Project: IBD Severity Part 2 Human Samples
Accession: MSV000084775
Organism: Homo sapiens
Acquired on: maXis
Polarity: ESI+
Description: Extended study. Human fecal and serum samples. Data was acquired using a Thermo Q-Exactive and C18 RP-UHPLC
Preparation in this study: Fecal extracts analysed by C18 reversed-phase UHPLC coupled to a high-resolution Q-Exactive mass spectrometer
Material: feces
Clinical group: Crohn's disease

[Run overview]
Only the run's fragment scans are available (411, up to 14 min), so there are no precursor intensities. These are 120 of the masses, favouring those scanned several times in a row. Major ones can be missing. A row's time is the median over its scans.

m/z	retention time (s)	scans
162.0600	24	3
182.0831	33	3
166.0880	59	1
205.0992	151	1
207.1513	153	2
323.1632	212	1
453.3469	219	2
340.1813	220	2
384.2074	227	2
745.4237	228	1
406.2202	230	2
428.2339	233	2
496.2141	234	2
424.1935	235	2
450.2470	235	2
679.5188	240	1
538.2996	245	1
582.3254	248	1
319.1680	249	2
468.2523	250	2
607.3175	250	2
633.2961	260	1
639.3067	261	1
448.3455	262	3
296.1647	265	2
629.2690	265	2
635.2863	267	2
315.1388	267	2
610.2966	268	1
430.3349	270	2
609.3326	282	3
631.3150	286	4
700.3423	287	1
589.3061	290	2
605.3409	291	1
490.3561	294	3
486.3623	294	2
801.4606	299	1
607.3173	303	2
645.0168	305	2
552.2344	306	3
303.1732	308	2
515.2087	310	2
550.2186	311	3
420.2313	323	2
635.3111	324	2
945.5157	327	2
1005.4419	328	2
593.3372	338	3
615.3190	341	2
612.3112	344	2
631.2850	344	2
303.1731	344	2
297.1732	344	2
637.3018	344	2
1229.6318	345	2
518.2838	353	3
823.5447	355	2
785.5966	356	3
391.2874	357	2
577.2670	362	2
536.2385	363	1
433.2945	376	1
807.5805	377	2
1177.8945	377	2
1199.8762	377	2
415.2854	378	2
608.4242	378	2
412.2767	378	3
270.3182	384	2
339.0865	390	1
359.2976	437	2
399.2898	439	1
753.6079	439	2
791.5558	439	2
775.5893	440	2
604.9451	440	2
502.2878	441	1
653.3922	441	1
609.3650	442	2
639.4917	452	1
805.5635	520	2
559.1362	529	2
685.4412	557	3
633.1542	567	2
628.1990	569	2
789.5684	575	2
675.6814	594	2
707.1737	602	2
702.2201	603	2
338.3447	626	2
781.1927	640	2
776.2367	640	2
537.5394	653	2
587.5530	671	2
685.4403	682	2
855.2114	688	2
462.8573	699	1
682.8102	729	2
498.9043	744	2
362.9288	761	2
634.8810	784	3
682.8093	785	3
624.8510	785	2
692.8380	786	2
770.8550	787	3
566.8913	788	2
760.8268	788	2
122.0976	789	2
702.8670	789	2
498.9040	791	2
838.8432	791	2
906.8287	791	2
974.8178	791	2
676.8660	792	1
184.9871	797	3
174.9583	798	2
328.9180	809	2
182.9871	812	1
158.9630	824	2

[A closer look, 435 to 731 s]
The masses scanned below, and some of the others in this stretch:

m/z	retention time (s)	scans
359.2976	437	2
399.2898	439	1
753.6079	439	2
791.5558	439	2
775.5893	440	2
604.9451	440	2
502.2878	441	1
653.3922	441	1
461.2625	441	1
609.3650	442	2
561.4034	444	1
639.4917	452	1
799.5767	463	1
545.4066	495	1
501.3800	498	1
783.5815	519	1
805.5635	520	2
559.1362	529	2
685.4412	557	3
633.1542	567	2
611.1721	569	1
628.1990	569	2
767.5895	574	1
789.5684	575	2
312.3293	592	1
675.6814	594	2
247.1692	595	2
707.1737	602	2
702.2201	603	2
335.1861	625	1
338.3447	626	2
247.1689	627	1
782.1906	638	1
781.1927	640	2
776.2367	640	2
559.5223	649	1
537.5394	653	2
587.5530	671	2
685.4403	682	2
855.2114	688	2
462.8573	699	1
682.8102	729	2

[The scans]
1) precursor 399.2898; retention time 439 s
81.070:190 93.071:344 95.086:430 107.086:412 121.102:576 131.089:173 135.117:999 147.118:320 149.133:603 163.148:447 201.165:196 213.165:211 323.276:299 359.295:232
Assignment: [M+Na]+ of C24H40O3. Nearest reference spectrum Lithocholic acid, CC(CCC(=O)O)C1CCC2C3CCC4CC(O)CCC4(C)C3CCC12C; the fit is partial, so an isomer is as likely. Belongs to Lipids and lipid-like molecules / Steroids and steroid derivatives.

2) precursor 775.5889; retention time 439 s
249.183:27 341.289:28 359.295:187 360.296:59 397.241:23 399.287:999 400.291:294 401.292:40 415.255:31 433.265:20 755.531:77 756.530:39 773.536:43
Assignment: Comes out with scan 1, and the two masses fit one molecule, C24H40O3, as [M+Na]+ there and [2M+Na]+ here. [2M+Na]+ of C24H40O3; probably Lithocholic acid, CC(CCC(=O)O)C1CCC2C3CCC4CC(O)CCC4(C)C3CCC12C or a near isomer. (p = 0.85) Likely class: Steroids and steroid derivatives. This ion alone may not settle the call.

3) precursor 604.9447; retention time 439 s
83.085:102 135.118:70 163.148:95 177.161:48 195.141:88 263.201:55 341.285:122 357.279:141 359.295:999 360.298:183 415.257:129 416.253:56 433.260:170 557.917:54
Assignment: Fragments with one fitting formula: 163.148 C12H19+, 135.118 C10H15+, 83.085 C6H11+.

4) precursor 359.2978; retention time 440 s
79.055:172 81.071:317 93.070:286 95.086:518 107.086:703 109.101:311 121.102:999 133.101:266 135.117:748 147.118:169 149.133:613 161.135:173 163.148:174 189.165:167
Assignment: Elutes with scan 2, and the two masses fit one molecule, C24H40O3, as [2M+Na]+ there and [M+H-H2O]+ here. The ion is then C24H39O2+.

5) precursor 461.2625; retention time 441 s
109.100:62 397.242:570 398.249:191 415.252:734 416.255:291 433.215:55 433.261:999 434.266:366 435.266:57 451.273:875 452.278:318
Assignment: Losses from the precursor: CH2O2 to 415.252, CH2O2 + H2O to 397.242.

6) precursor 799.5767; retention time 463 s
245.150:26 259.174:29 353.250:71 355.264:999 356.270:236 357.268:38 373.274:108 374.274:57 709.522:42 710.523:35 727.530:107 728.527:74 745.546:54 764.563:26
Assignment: [M+H]+ of C48H78O9; a weak lead is CC(CCC(=O)OC1CCC2(C)C(C1)CC(O)C1C2CC(O)C2(C)C(C(C)CCC(=O)O)CCC12)C1CCC2C3C(O)CC4CC(O)CCC4(C)C3CC(O)C12C or something close to it. (p = 0.51).
Chance of each structure for C48H78O9 [M+H]+: 0.38 CC(CCC(=O)OC1CCC2(C)C(C1)CC(O)C1C2CC(O)C2(C)C(C(C)CCC(=O)O)CCC12)C1CCC2C3C(O)CC4CC(O)CCC4(C)C3CC(O)C12C; 0.32 CC(CCC(=O)OC(=O)CCC(C)C1CCC2C3C(O)CC4CC(O)CCC4(C)C3CC(O)C12C)C1CCC2C3C(O)CC4CC(O)CCC4(C)C3CC(O)C12C; 0.30 not listed

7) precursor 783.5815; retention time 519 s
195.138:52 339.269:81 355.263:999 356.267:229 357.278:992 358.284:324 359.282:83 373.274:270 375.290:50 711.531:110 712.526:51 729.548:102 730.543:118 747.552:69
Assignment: [M+H]+ of C48H78O8; a weak lead is CC(CCC(=O)O)C1CCC2C3C(O)CC4CC(OC(=O)CCC(C)C5CCC6C7C(O)CC8CC(O)CCC8(C)C7CC(O)C56C)CCC4(C)C3CCC12C or something close to it. (p = 0.51).
Chance of each structure for C48H78O8 [M+H]+: 0.25 CC(CCC(=O)O)C1CCC2C3C(O)CC4CC(OC(=O)CCC(C)C5CCC6C7C(O)CC8CC(O)CCC8(C)C7CC(O)C56C)CCC4(C)C3CCC12C; 0.12 CC(CCC(=O)OC1CCC2(C)C(C1)CC(O)C1C2CC(O)C2(C)C(C(C)CCC(=O)O)CCC12)C1CCC2C3CCC4CC(O)CCC4(C)C3CC(O)C12C; 0.07 CC(CCC(=O)OC1CCC2(C)C(C1)CC(O)C1C2CC(O)C2(C)C(C(C)CCC(=O)O)CCC12)C1CCC2C3C(O)CC4CC(O)CCC4(C)C3CCC12C; 0.56 not listed

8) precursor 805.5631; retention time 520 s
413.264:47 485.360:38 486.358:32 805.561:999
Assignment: Comes out with scan 7, and together they fit one molecule, C48H78O8, as [M+H]+ there and [M+Na]+ here. That would make the ion C48H78NaO8+.

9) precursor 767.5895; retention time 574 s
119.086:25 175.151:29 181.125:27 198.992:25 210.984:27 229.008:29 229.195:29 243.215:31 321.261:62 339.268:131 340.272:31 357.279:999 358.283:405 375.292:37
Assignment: Likely formula C48H78O7 ([M+H]+, ion C48H79O7+). (p = 0.88).
Chance of each structure for C48H78O7 [M+H]+: 0.12 CC(CCC(=O)OC1CCC2(C)C(C1)CC(O)C1C2CCC2(C)C(C(C)CCC(=O)O)CCC12)C1CCC2C3C(O)CC4CC(O)CCC4(C)C3CCC12C; 0.08 CC(CCC(=O)OC1CCC2(C)C(CCC3C2CC(O)C2(C)C(C(C)CCC(=O)O)CCC32)C1)C1CCC2C3CCC4CC(O)CCC4(C)C3CC(O)C12C; 0.03 CC(CCC(=O)O)C1CCC2C3C(O)CC4CC(OC(=O)CCC(C)C5CCC6C7CCC8CC(O)CCC8(C)C7CC(O)C56C)CCC4(C)C3CCC12C; 0.03 CC(CCC(=O)OC1CCC2(C)C(C1)CC(O)C1C2CCC2(C)C(C(C)CCC(=O)O)CCC12)C1CCC2C3CC(O)C4CC(O)CCC4(C)C3CCC12C; 0.03 CC(CCC(=O)OC1CC2CC(O)CCC2(C)C2CCC3(C)C(C(C)CCC(=O)O)CCC3C12)C1CCC2C3C(O)CC4CC(O)CCC4(C)C3CCC12C; 0.71 not listed

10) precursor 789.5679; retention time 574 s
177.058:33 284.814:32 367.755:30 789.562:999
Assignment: Elutes with scan 9, and together they fit one molecule, C48H78O7, as [M+H]+ there and [M+Na]+ here. That would make the ion C48H78NaO7+.

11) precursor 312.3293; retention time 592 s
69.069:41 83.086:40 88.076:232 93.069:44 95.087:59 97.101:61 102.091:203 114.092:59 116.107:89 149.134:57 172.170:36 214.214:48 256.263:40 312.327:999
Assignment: [M+H]+ of C20H41NO; a weak lead is Icosanamide, CCCCCCCCCCCCCCCCCCCC(N)=O or something close to it. (p = 0.51). Likely class: Fatty Acyls.
Chance of each structure for C20H41NO [M+H]+: 0.25 Icosanamide, CCCCCCCCCCCCCCCCCCCC(N)=O; 0.75 not listed

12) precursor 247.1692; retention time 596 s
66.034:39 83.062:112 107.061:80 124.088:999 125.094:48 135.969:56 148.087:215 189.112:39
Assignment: Best ion formula, uncertain: C12H19N6+. (p = 0.74)

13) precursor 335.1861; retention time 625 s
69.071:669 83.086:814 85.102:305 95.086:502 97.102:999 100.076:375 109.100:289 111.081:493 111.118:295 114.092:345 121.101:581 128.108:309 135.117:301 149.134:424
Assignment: Best ion formula, uncertain: C14H27N2O7+. The call may need more than this one scan. (p = 0.71)

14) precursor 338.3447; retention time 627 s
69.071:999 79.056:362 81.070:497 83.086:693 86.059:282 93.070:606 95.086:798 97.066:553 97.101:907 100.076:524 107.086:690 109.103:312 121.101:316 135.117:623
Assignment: Likely formula C22H43NO ([M+H]+, ion C22H44NO+). (p = 0.92)

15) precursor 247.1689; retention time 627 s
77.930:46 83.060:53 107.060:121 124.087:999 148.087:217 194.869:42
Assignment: Best ion formula, uncertain: C12H19N6+. (p = 0.74)

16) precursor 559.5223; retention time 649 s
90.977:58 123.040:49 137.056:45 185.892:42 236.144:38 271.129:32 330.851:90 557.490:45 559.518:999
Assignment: Ion formula C34H68N2NaO2+; adduct and structure open. This ion alone may not settle the call.

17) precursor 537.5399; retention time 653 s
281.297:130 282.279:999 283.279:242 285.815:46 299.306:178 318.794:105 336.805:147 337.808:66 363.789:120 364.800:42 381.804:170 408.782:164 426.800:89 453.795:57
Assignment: [M+H]+ of C34H68N2O2; a weak lead is N-[2-(hexadecanoylamino)ethyl]hexadecanamide, CCCCCCCCCCCCCCCC(=O)NCCNC(=O)CCCCCCCCCCCCCCC or something close to it. (p = 0.64) Likely class: Fatty Acyls.

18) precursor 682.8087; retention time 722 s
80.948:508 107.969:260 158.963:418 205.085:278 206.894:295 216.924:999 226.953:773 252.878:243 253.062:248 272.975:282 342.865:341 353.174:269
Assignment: Likely inorganic or metal-containing ion. A better scan would help confirm this. (p = 0.78)

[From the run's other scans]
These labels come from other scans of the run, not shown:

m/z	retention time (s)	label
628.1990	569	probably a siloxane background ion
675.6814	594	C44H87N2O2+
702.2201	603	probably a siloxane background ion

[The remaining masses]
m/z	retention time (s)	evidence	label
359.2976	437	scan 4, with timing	probably [M+H-H2O]+ of the molecule that gives 775.5893 (likely Lithocholic acid or an isomer)
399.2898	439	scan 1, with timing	probably [M+Na]+ of the molecule that gives 775.5893 (likely Lithocholic acid or an isomer)
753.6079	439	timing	probably [2M+H]+ of the molecule that gives 775.5893 (likely Lithocholic acid or an isomer)
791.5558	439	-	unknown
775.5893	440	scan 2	likely Lithocholic acid or an isomer, C24H40O3 [2M+Na]+
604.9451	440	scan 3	unknown
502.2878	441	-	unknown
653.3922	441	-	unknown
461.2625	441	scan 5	unknown
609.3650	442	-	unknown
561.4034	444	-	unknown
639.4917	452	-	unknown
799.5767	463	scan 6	tentatively CC(CCC(=O)OC1CCC2(C)C(C1)CC(O)C1C2CC(O)C2(C)C(C(C)CCC(=O)O)CCC12)C1CCC2C3C(O)CC4CC(O)CCC4(C)C3CC(O)C12C or an isomer, C48H78O9 [M+H]+
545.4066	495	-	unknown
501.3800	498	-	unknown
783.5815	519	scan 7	tentatively CC(CCC(=O)O)C1CCC2C3C(O)CC4CC(OC(=O)CCC(C)C5CCC6C7C(O)CC8CC(O)CCC8(C)C7CC(O)C56C)CCC4(C)C3CCC12C or an isomer, C48H78O8 [M+H]+
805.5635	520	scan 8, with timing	probably [M+Na]+ of the molecule that gives 783.5815 (C48H78O8)
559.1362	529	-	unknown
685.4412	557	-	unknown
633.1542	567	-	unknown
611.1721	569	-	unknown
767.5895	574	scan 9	probably C48H78O7 [M+H]+
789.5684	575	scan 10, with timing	probably [M+Na]+ of the molecule that gives 767.5895 (C48H78O7)
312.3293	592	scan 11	tentatively Icosanamide or an isomer, C20H41NO [M+H]+
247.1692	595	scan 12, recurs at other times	tentatively C12H19N6+ (perhaps background, or a peak's tail)
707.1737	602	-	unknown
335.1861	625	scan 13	tentatively C14H27N2O7+
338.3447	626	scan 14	probably C22H43NO [M+H]+
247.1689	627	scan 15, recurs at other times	tentatively C12H19N6+ (perhaps background, or a peak's tail)
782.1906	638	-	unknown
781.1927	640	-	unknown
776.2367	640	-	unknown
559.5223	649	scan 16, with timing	probably [M+Na]+ of the molecule that gives 537.5394 (tentatively N-[2-(hexadecanoylamino)ethyl]hexadecanamide or an isomer), usually a lab contaminant
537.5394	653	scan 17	tentatively N-[2-(hexadecanoylamino)ethyl]hexadecanamide or an isomer, C34H68N2O2 [M+H]+, usually a lab contaminant
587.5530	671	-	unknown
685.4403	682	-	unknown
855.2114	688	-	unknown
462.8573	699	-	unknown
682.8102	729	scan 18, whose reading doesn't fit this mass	unknown

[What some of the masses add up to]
- At 440 s, 4 masses probably come from one molecule, likely Lithocholic acid or an isomer (C24H40O3): 775.5893 [2M+Na]+, 399.2898 [M+Na]+, 359.2976 [M+H-H2O]+ and 753.6079 [2M+H]+.
- At 519 s, 2 masses probably come from one molecule, tentatively CC(CCC(=O)O)C1CCC2C3C(O)CC4CC(OC(=O)CCC(C)C5CCC6C7C(O)CC8CC(O)CCC8(C)C7CC(O)C56C)CCC4(C)C3CCC12C or an isomer (C48H78O8): 783.5815 [M+H]+ and 805.5635 [M+Na]+.
- At 574 s, 2 masses probably come from one molecule, C48H78O7: 767.5895 [M+H]+ and 789.5684 [M+Na]+.
- At 653 s, 2 masses probably come from one molecule, tentatively N-[2-(hexadecanoylamino)ethyl]hexadecanamide or an isomer (C34H68N2O2), usually a lab contaminant: 537.5394 [M+H]+ and 559.5223 [M+Na]+.